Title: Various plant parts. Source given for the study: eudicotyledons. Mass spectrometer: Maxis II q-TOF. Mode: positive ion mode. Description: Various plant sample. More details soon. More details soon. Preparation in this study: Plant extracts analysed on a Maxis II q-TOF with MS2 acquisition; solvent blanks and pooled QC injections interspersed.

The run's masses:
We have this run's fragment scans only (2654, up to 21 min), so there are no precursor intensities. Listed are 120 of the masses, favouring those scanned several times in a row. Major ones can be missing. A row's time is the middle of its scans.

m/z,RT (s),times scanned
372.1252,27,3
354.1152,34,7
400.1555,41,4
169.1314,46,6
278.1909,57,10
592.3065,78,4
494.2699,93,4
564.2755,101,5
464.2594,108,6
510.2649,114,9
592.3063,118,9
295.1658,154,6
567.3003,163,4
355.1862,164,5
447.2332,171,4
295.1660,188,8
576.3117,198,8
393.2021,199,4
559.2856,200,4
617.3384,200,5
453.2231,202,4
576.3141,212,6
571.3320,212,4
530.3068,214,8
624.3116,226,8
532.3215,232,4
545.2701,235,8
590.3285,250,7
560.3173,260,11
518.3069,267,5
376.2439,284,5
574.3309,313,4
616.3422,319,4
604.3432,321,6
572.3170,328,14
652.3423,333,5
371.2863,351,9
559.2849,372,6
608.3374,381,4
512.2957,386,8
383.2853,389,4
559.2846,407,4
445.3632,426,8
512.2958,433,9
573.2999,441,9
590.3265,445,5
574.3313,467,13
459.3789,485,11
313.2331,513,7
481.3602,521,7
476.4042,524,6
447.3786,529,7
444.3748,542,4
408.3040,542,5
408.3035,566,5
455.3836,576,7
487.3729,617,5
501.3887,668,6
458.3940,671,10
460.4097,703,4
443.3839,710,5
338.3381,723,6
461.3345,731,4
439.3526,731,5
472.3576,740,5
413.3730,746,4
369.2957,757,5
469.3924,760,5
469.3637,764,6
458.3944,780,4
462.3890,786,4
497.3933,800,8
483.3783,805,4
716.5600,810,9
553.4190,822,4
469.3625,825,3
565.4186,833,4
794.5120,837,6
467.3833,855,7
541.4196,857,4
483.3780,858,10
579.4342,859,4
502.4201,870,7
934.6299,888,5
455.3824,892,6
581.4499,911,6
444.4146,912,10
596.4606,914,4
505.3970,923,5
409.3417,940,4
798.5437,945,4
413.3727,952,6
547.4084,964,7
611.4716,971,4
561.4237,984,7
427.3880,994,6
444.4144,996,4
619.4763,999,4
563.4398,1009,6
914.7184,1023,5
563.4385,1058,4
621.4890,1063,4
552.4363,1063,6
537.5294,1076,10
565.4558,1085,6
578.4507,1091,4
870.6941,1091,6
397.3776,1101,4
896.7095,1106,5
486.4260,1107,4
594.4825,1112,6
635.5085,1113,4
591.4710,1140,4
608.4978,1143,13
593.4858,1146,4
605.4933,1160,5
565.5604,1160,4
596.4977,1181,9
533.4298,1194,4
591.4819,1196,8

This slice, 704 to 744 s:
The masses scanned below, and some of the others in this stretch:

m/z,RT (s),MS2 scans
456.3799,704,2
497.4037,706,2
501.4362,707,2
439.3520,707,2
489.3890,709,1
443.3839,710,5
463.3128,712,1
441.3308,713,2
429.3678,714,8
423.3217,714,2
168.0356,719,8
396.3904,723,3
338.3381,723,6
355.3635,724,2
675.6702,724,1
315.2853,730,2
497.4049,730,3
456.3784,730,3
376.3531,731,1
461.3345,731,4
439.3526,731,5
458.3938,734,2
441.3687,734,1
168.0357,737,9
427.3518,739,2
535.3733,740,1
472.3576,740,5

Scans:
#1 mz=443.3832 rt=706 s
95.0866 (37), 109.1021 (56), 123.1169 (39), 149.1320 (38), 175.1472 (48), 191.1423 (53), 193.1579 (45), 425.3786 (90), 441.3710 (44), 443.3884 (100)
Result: Likely formula C30H50O2 ([M+H]+, ion C30H51O2+). A better scan would help confirm this. Estimated probability 0.86.
Peak assignments:
- 443.3884 C30H51O2+ precursor
- 425.3786 C30H49O+ loss of H2O
- 193.1579 C13H21O+
- 191.1423 C13H19O+
- 109.1021 C8H13+
- 95.0866 C7H11+

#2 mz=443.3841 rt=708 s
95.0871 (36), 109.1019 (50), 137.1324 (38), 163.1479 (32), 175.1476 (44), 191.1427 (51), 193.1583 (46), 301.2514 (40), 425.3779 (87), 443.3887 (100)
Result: Likely formula C30H50O2 ([M+H]+, ion C30H51O2+). A better scan would help confirm this. Estimated probability 0.87.
Peak assignments:
- 443.3887 C30H51O2+ precursor
- 425.3779 C30H49O+ loss of H2O
- 301.2514 C21H33O+ loss of C9H18O
- 193.1583 C13H21O+
- 191.1427 C13H19O+
- 137.1324 C10H17+
- 109.1019 C8H13+
- 95.0871 C7H11+

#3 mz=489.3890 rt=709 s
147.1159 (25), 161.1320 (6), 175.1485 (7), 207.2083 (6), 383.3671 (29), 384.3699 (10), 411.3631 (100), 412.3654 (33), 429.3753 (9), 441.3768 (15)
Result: Ranked ion formulas (unconfirmed): C31H53O4+ 0.33.

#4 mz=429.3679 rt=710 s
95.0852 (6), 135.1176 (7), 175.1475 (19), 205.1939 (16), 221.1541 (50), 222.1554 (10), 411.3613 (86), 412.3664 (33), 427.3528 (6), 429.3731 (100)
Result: Likely formula C29H48O2 ([M+H]+, ion C29H49O2+). A better scan would help confirm this. Estimated probability 0.85.
Peak assignments:
- 429.3731 C29H49O2+ precursor
- 411.3613 C29H47O+ loss of H2O
- 221.1541 C14H21O2+
- 205.1939 C15H25+
- 95.0852 C7H11+

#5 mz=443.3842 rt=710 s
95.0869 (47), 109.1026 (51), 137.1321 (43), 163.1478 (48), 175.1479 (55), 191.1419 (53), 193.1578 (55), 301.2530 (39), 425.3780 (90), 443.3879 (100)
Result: Likely formula C30H50O2 ([M+H]+, ion C30H51O2+). A better scan would help confirm this. Estimated probability 0.87.
Peak assignments:
- 443.3879 C30H51O2+ precursor
- 425.3780 C30H49O+ loss of H2O
- 301.2530 C21H33O+ loss of C9H18O
- 193.1578 C13H21O+
- 191.1419 C13H19O+
- 137.1321 C10H17+
- 109.1026 C8H13+
- 95.0869 C7H11+

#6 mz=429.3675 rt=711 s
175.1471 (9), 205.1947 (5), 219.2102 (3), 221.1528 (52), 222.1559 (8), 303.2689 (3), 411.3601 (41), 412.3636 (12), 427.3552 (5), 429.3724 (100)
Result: Likely formula C29H48O2 ([M+H]+, ion C29H49O2+). A better scan would help confirm this. Estimated probability 0.84.
Peak assignments:
- 429.3724 C29H49O2+ precursor
- 411.3601 C29H47O+ loss of H2O
- 303.2689 C21H35O+ loss of C8H14O
- 221.1528 C14H21O2+
- 219.2102 C16H27+
- 205.1947 C15H25+

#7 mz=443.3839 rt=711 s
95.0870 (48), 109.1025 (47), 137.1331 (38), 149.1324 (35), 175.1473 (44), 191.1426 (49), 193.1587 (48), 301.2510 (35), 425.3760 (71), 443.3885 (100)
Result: Likely formula C30H50O2 ([M+H]+, ion C30H51O2+). A better scan would help confirm this. Estimated probability 0.87.
Peak assignments:
- 443.3885 C30H51O2+ precursor
- 425.3760 C30H49O+ loss of H2O
- 301.2510 C21H33O+ loss of C9H18O
- 193.1587 C13H21O+
- 191.1426 C13H19O+
- 137.1331 C10H17+
- 109.1025 C8H13+
- 95.0870 C7H11+

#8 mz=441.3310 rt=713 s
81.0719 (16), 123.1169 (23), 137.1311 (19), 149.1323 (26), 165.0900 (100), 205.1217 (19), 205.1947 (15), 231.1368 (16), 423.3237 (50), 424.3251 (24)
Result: Tentatively Vatiquinone, CC(C)=CCCC(C)=CCCC(C)=CCCC(C)(O)CCC1=C(C)C(=O)C(C)=C(C)C1=O or a related isomer (C29H44O3, [M+H]+). Estimated probability 0.51. Likely class: Prenol lipids.
Peak assignments:
- 423.3237 C29H43O2+ loss of H2O
- 231.1368 C15H19O2+
- 205.1947 C15H25+
- 205.1217 C13H17O2+
- 165.0900 C10H13O2+
- 137.1311 C10H17+
Possible structures for C29H44O3 [M+H]+ (probability):
- Vatiquinone, CC(C)=CCCC(C)=CCCC(C)=CCCC(C)(O)CCC1=C(C)C(=O)C(C)=C(C)C1=O 0.33
- CC(C)=CCCC(C)=CCCC(C)=CCCC1(C)CCc2c(CO)c(O)c(C)c(C)c2O1 0.05
- 13'-hydroxy-alpha-tocotrienol, CC(=CCCC(C)=CCCC(C)=CCCC1(C)CCc2c(C)c(O)c(C)c(C)c2O1)CO 0.05
- CCC(C)=CCCC(C)=CCCC(C)=CCC(C)(O)CCC1=C(C)C(=O)C(C)=C(C)C1=O 0.03
- other 0.54

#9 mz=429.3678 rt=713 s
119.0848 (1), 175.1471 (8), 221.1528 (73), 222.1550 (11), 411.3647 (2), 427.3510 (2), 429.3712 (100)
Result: Tentative composition C29H49O2+. A better scan would help confirm this. Estimated probability 0.62.
Peak assignments:
- 429.3712 C29H49O2+ precursor
- 221.1528 C14H21O2+

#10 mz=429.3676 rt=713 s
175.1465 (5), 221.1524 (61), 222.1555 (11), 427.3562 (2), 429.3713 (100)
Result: Tentative composition C29H49O2+. A better scan would help confirm this. Estimated probability 0.69.
Peak assignments:
- 429.3713 C29H49O2+ precursor
- 221.1524 C14H21O2+

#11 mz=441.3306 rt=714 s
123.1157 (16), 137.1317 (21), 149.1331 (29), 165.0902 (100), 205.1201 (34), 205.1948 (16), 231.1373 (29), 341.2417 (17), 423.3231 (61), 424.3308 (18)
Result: Tentatively Vatiquinone, CC(C)=CCCC(C)=CCCC(C)=CCCC(C)(O)CCC1=C(C)C(=O)C(C)=C(C)C1=O or a related isomer (C29H44O3, [M+H]+). Estimated probability 0.51. Likely class: Prenol lipids.
Peak assignments:
- 423.3231 C29H43O2+ loss of H2O
- 231.1373 C15H19O2+
- 205.1948 C15H25+
- 205.1201 C13H17O2+
- 165.0902 C10H13O2+
- 137.1317 C10H17+
Possible structures for C29H44O3 [M+H]+ (probability):
- Vatiquinone, CC(C)=CCCC(C)=CCCC(C)=CCCC(C)(O)CCC1=C(C)C(=O)C(C)=C(C)C1=O 0.33
- CC(C)=CCCC(C)=CCCC(C)=CCCC1(C)CCc2c(CO)c(O)c(C)c(C)c2O1 0.05
- 13'-hydroxy-alpha-tocotrienol, CC(=CCCC(C)=CCCC(C)=CCCC1(C)CCc2c(C)c(O)c(C)c(C)c2O1)CO 0.05
- CCC(C)=CCCC(C)=CCCC(C)=CCC(C)(O)CCC1=C(C)C(=O)C(C)=C(C)C1=O 0.03
- other 0.54

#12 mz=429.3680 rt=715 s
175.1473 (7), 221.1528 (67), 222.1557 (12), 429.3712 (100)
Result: Tentative composition C29H49O2+. A better scan would help confirm this. Estimated probability 0.65.
Peak assignments:
- 429.3712 C29H49O2+ precursor
- 221.1528 C14H21O2+

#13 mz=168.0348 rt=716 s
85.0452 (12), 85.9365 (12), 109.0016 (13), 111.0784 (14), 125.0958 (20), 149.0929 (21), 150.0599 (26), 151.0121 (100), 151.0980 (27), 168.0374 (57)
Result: No annotation.

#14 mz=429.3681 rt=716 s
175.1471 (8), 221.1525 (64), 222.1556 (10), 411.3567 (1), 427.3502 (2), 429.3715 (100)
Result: Tentative composition C29H49O2+. A better scan would help confirm this. Estimated probability 0.63.
Peak assignments:
- 429.3715 C29H49O2+ precursor
- 221.1525 C14H21O2+

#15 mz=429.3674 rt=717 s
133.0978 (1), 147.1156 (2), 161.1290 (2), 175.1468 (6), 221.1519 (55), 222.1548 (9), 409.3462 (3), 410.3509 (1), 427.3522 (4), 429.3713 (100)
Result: Tentative composition C29H49O2+. A better scan would help confirm this. Estimated probability 0.64.
Peak assignments:
- 429.3713 C29H49O2+ precursor
- 221.1519 C14H21O2+

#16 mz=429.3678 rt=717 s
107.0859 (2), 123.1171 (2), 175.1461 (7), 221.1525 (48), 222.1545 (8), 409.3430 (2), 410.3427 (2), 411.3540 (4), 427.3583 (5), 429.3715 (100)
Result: Likely formula C29H48O2 ([M+H]+, ion C29H49O2+). A better scan would help confirm this. Estimated probability 0.74.
Peak assignments:
- 429.3715 C29H49O2+ precursor
- 221.1525 C14H21O2+
- 107.0859 C8H11+

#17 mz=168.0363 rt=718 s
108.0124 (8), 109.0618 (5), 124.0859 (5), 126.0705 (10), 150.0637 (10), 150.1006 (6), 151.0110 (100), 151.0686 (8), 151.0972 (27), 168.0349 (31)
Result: Tentative composition C4H7N3NaO3+. Estimated probability 0.57.
Peak assignments:
- 151.0110 C4H4N2NaO3+ loss of NH3

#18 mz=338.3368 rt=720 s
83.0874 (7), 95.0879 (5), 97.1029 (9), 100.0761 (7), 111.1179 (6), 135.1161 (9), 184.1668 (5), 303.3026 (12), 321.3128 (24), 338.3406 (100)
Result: A weak lead: FA 22:1 amide, C22H43NO, [M+H]+. Estimated probability 0.55.
Peak assignments:
- 338.3406 C22H44NO+ precursor
- 321.3128 C22H41O+ loss of NH3
- 303.3026 C22H39+ loss of H2O + NH3
- 111.1179 C8H15+
- 100.0761 C5H10NO+

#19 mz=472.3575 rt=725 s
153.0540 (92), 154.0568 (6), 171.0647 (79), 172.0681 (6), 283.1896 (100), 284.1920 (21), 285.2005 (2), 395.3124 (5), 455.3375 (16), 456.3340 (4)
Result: Tentative composition C26H50NO6+. A better scan would help confirm this. Estimated probability 0.69.
Peak assignments:
- 455.3375 C26H47O6+ loss of NH3
- 395.3124 C24H43O4+ loss of C2H7NO2
- 283.1896 C16H27O4+ loss of C10H23NO2
- 171.0647 C8H11O4+
- 153.0540 C8H9O3+

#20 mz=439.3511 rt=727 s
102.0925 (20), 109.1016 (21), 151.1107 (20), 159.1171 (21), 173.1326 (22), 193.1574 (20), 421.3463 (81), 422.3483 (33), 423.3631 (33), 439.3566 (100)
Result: By mass alone: 109.1016 C8H13+.

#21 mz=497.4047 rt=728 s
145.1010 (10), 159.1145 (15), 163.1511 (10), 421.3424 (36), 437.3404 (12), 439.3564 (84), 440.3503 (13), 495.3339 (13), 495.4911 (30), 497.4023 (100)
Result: Not annotated.

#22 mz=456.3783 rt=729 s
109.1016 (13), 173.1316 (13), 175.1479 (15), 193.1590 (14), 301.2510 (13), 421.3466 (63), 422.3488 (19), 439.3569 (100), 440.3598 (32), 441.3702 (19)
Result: Tentative composition C30H50NO2+. This ion alone may not settle the call. Estimated probability 0.64.
Peak assignments:
- 439.3569 C30H47O2+ loss of NH3
- 421.3466 C30H45O+ loss of H2O + NH3
- 301.2510 C21H33O+ loss of C9H17NO
- 193.1590 C13H21O+
- 173.1316 C13H17+
- 109.1016 C8H13+

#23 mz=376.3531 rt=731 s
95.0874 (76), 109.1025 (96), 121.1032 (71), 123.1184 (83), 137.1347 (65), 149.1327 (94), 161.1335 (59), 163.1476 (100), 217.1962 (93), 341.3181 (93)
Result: Likely formula C25H42O ([M+NH4]+, ion C25H46NO+). Estimated probability 0.86.
Peak assignments:
- 341.3181 C25H41+ loss of H2O + NH3
- 217.1962 C16H25+ loss of C9H21NO
- 109.1025 C8H13+

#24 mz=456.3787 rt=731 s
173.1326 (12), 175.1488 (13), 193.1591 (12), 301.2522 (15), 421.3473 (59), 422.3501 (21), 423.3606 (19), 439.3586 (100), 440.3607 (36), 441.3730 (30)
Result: Tentative composition C30H50NO2+. This ion alone may not settle the call. Estimated probability 0.68.
Peak assignments:
- 439.3586 C30H47O2+ loss of NH3
- 421.3473 C30H45O+ loss of H2O + NH3
- 301.2522 C21H33O+ loss of C9H17NO
- 193.1591 C13H21O+
- 173.1326 C13H17+

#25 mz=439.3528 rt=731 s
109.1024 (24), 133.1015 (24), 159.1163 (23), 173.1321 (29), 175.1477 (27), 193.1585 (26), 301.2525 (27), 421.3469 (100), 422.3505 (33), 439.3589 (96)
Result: Tentative composition C30H47O2+. A better scan would help confirm this. Estimated probability 0.81.
Peak assignments:
- 439.3589 C30H47O2+ precursor
- 421.3469 C30H45O+ loss of H2O
- 301.2525 C21H33O+ loss of C9H14O
- 193.1585 C13H21O+
- 173.1321 C13H17+
- 159.1163 C12H15+
- 133.1015 C10H13+
- 109.1024 C8H13+

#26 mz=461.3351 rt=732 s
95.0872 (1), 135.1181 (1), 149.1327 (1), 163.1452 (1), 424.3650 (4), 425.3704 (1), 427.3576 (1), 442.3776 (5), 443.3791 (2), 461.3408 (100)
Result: Tentative composition C30H46NaO2+. This ion alone may not settle the call.

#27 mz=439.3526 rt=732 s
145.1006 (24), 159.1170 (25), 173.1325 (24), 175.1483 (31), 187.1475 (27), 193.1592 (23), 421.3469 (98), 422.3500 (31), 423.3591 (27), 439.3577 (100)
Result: Tentative composition C30H47O2+. Estimated probability 0.57.
Peak assignments:
- 439.3577 C30H47O2+ precursor
- 421.3469 C30H45O+ loss of H2O
- 193.1592 C13H21O+
- 187.1475 C14H19+
- 173.1325 C13H17+
- 159.1170 C12H15+
- 145.1006 C11H13+

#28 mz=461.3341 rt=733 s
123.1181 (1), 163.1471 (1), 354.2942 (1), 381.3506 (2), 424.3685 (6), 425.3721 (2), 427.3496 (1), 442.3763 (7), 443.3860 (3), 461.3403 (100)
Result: Tentative composition C30H46NaO2+. This ion alone may not settle the call.

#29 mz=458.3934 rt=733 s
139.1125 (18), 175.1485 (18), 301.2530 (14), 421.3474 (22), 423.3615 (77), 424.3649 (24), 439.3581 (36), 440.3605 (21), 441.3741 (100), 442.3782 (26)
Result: Likely formula C30H48O2 ([M+NH4]+, ion C30H52NO2+). A better scan would help confirm this. Estimated probability 0.88.
Peak assignments:
- 441.3741 C30H49O2+ loss of NH3
- 423.3615 C30H47O+ loss of H2O + NH3
- 301.2530 C21H33O+ loss of C9H19NO
- 139.1125 C9H15O+

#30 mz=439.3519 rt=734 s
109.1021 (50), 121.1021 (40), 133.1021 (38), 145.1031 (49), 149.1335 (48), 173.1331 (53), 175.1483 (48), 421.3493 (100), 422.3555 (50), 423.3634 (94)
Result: Tentative composition C30H47O2+. A better scan would help confirm this. Estimated probability 0.77.
Peak assignments:
- 421.3493 C30H45O+ loss of H2O
- 173.1331 C13H17+
- 133.1021 C10H13+
- 109.1021 C8H13+

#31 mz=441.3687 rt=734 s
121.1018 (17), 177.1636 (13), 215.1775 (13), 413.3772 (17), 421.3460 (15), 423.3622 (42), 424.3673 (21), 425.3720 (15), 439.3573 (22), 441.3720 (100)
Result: Tentative composition C30H49O2+. Estimated probability 0.64.
Peak assignments:
- 441.3720 C30H49O2+ precursor
- 423.3622 C30H47O+ loss of H2O
- 413.3772 C29H49O+ loss of CO
- 215.1775 C16H23+
- 177.1636 C13H21+

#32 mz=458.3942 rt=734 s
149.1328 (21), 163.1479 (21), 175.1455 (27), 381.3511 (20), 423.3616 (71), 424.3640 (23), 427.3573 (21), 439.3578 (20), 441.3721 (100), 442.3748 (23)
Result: Likely formula C30H48O2 ([M+NH4]+, ion C30H52NO2+). A better scan would help confirm this. Estimated probability 0.88.
Peak assignments:
- 441.3721 C30H49O2+ loss of NH3
- 427.3573 C29H47O2+ loss of CH5N
- 423.3616 C30H47O+ loss of H2O + NH3
- 381.3511 C28H45+ loss of C2H7NO2

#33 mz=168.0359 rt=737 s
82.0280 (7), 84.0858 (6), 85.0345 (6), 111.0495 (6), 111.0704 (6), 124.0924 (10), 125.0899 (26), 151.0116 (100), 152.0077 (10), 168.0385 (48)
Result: Ranked ion formulas (unconfirmed): C4H7N3NaO3+ 0.17.

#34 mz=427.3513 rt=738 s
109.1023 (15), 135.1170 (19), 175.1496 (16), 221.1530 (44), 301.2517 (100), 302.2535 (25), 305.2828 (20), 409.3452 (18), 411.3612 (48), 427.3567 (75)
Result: Ion formula C29H47O2+; adduct and structure open. A better scan would help confirm this. Estimated probability 0.90.
Peak assignments:
- 427.3567 C29H47O2+ precursor
- 409.3452 C29H45O+ loss of H2O
- 305.2828 C21H37O+ loss of C8H10O
- 301.2517 C21H33O+ loss of C8H14O
- 221.1530 C14H21O2+
- 109.1023 C8H13+

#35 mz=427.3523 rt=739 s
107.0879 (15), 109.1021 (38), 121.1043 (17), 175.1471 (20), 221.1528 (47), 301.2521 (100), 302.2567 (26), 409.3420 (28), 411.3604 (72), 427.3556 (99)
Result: Tentative composition C29H47O2+. A better scan would help confirm this. Estimated probability 0.89.
Peak assignments:
- 427.3556 C29H47O2+ precursor
- 409.3420 C29H45O+ loss of H2O
- 301.2521 C21H33O+ loss of C8H14O
- 221.1528 C14H21O2+
- 109.1021 C8H13+

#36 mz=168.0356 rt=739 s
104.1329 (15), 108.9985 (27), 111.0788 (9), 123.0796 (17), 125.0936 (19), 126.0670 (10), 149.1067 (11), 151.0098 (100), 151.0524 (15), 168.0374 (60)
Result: Losses from the precursor: NH3 to 151.0098.

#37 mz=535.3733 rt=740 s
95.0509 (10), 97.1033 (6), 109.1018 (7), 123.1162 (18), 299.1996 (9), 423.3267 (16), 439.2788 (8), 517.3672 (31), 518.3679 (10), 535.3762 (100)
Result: Ranked ion formulas (unconfirmed): C30H51N2O6+ 0.17. By mass alone: 109.1018 C8H13+.

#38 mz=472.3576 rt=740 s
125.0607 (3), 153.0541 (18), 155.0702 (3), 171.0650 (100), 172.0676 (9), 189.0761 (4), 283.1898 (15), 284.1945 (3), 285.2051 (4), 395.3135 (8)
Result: Tentative composition C26H50NO6+. A better scan would help confirm this. Estimated probability 0.57.
Peak assignments:
- 395.3135 C24H43O4+ loss of C2H7NO2
- 283.1898 C16H27O4+ loss of C10H23NO2
- 189.0761 C8H13O5+
- 171.0650 C8H11O4+
- 153.0541 C8H9O3+

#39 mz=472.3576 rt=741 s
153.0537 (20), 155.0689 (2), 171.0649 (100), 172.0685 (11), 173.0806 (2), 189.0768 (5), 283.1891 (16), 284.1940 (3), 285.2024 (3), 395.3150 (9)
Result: Tentative composition C26H50NO6+. Estimated probability 0.69.
Peak assignments:
- 395.3150 C24H43O4+ loss of C2H7NO2
- 283.1891 C16H27O4+ loss of C10H23NO2
- 189.0768 C8H13O5+
- 171.0649 C8H11O4+
- 153.0537 C8H9O3+

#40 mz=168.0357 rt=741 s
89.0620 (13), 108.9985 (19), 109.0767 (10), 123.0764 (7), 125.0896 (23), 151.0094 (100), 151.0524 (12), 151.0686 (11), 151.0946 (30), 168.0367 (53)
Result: Losses from the precursor: NH3 to 151.0094.

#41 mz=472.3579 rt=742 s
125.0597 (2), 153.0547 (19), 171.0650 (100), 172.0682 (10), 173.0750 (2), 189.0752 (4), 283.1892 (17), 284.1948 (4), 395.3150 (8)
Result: Tentative composition C26H50NO6+. A better scan would help confirm this. Estimated probability 0.62.
Peak assignments:
- 395.3150 C24H43O4+ loss of C2H7NO2
- 283.1892 C16H27O4+ loss of C10H23NO2
- 171.0650 C8H11O4+
- 153.0547 C8H9O3+

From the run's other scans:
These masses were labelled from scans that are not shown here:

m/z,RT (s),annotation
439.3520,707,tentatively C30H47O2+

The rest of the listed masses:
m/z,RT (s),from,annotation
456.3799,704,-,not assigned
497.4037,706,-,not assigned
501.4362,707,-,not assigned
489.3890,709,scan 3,not assigned
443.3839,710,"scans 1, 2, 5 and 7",probably C30H50O2 [M+H]+
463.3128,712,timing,probably [M+Na]+ of the molecule that gives 441.3308 (tentatively Vatiquinone or an isomer)
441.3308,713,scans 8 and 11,"tentatively Vatiquinone or an isomer, C29H44O3 [M+H]+"
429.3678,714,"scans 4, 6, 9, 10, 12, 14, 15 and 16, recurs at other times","probably C29H48O2 [M+H]+ (perhaps background, or a peak's tail)"
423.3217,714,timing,probably [M+H-H2O]+ of the molecule that gives 441.3308 (tentatively Vatiquinone or an isomer)
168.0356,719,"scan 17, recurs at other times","tentatively C4H7N3NaO3+ (perhaps background, or a peak's tail)"
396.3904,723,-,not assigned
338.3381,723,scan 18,"tentatively FA 22:1 amide, C22H43NO [M+H]+, usually a lab contaminant"
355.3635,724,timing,"probably [M+NH4]+ of the molecule that gives 338.3381 (tentatively FA 22:1 amide), usually a lab contaminant"
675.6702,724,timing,"probably [2M+H]+ of the molecule that gives 338.3381 (tentatively FA 22:1 amide), usually a lab contaminant"
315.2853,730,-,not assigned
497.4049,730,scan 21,not assigned
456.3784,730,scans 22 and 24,tentatively C30H50NO2+
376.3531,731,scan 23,probably C25H42O [M+NH4]+
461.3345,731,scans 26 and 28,tentatively C30H46NaO2+
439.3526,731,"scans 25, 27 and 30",tentatively C30H47O2+
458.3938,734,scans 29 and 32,probably C30H48O2 [M+NH4]+
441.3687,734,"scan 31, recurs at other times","tentatively C30H49O2+ (perhaps background, or a peak's tail)"
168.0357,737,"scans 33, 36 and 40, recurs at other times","not assigned (perhaps background, or a peak's tail)"
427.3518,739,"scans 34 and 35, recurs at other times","probably C29H47O2+ (perhaps background, or a peak's tail)"
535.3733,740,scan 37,not assigned
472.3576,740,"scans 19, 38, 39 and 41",tentatively C26H50NO6+

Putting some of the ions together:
- At 713 s, 3 masses probably come from one molecule, tentatively Vatiquinone or an isomer (C29H44O3): 441.3308 [M+H]+, 463.3128 [M+Na]+ and 423.3217 [M+H-H2O]+.
- At 723 s, 3 masses probably come from one molecule, tentatively FA 22:1 amide (C22H43NO), usually a lab contaminant: 338.3381 [M+H]+, 355.3635 [M+NH4]+ and 675.6702 [2M+H]+.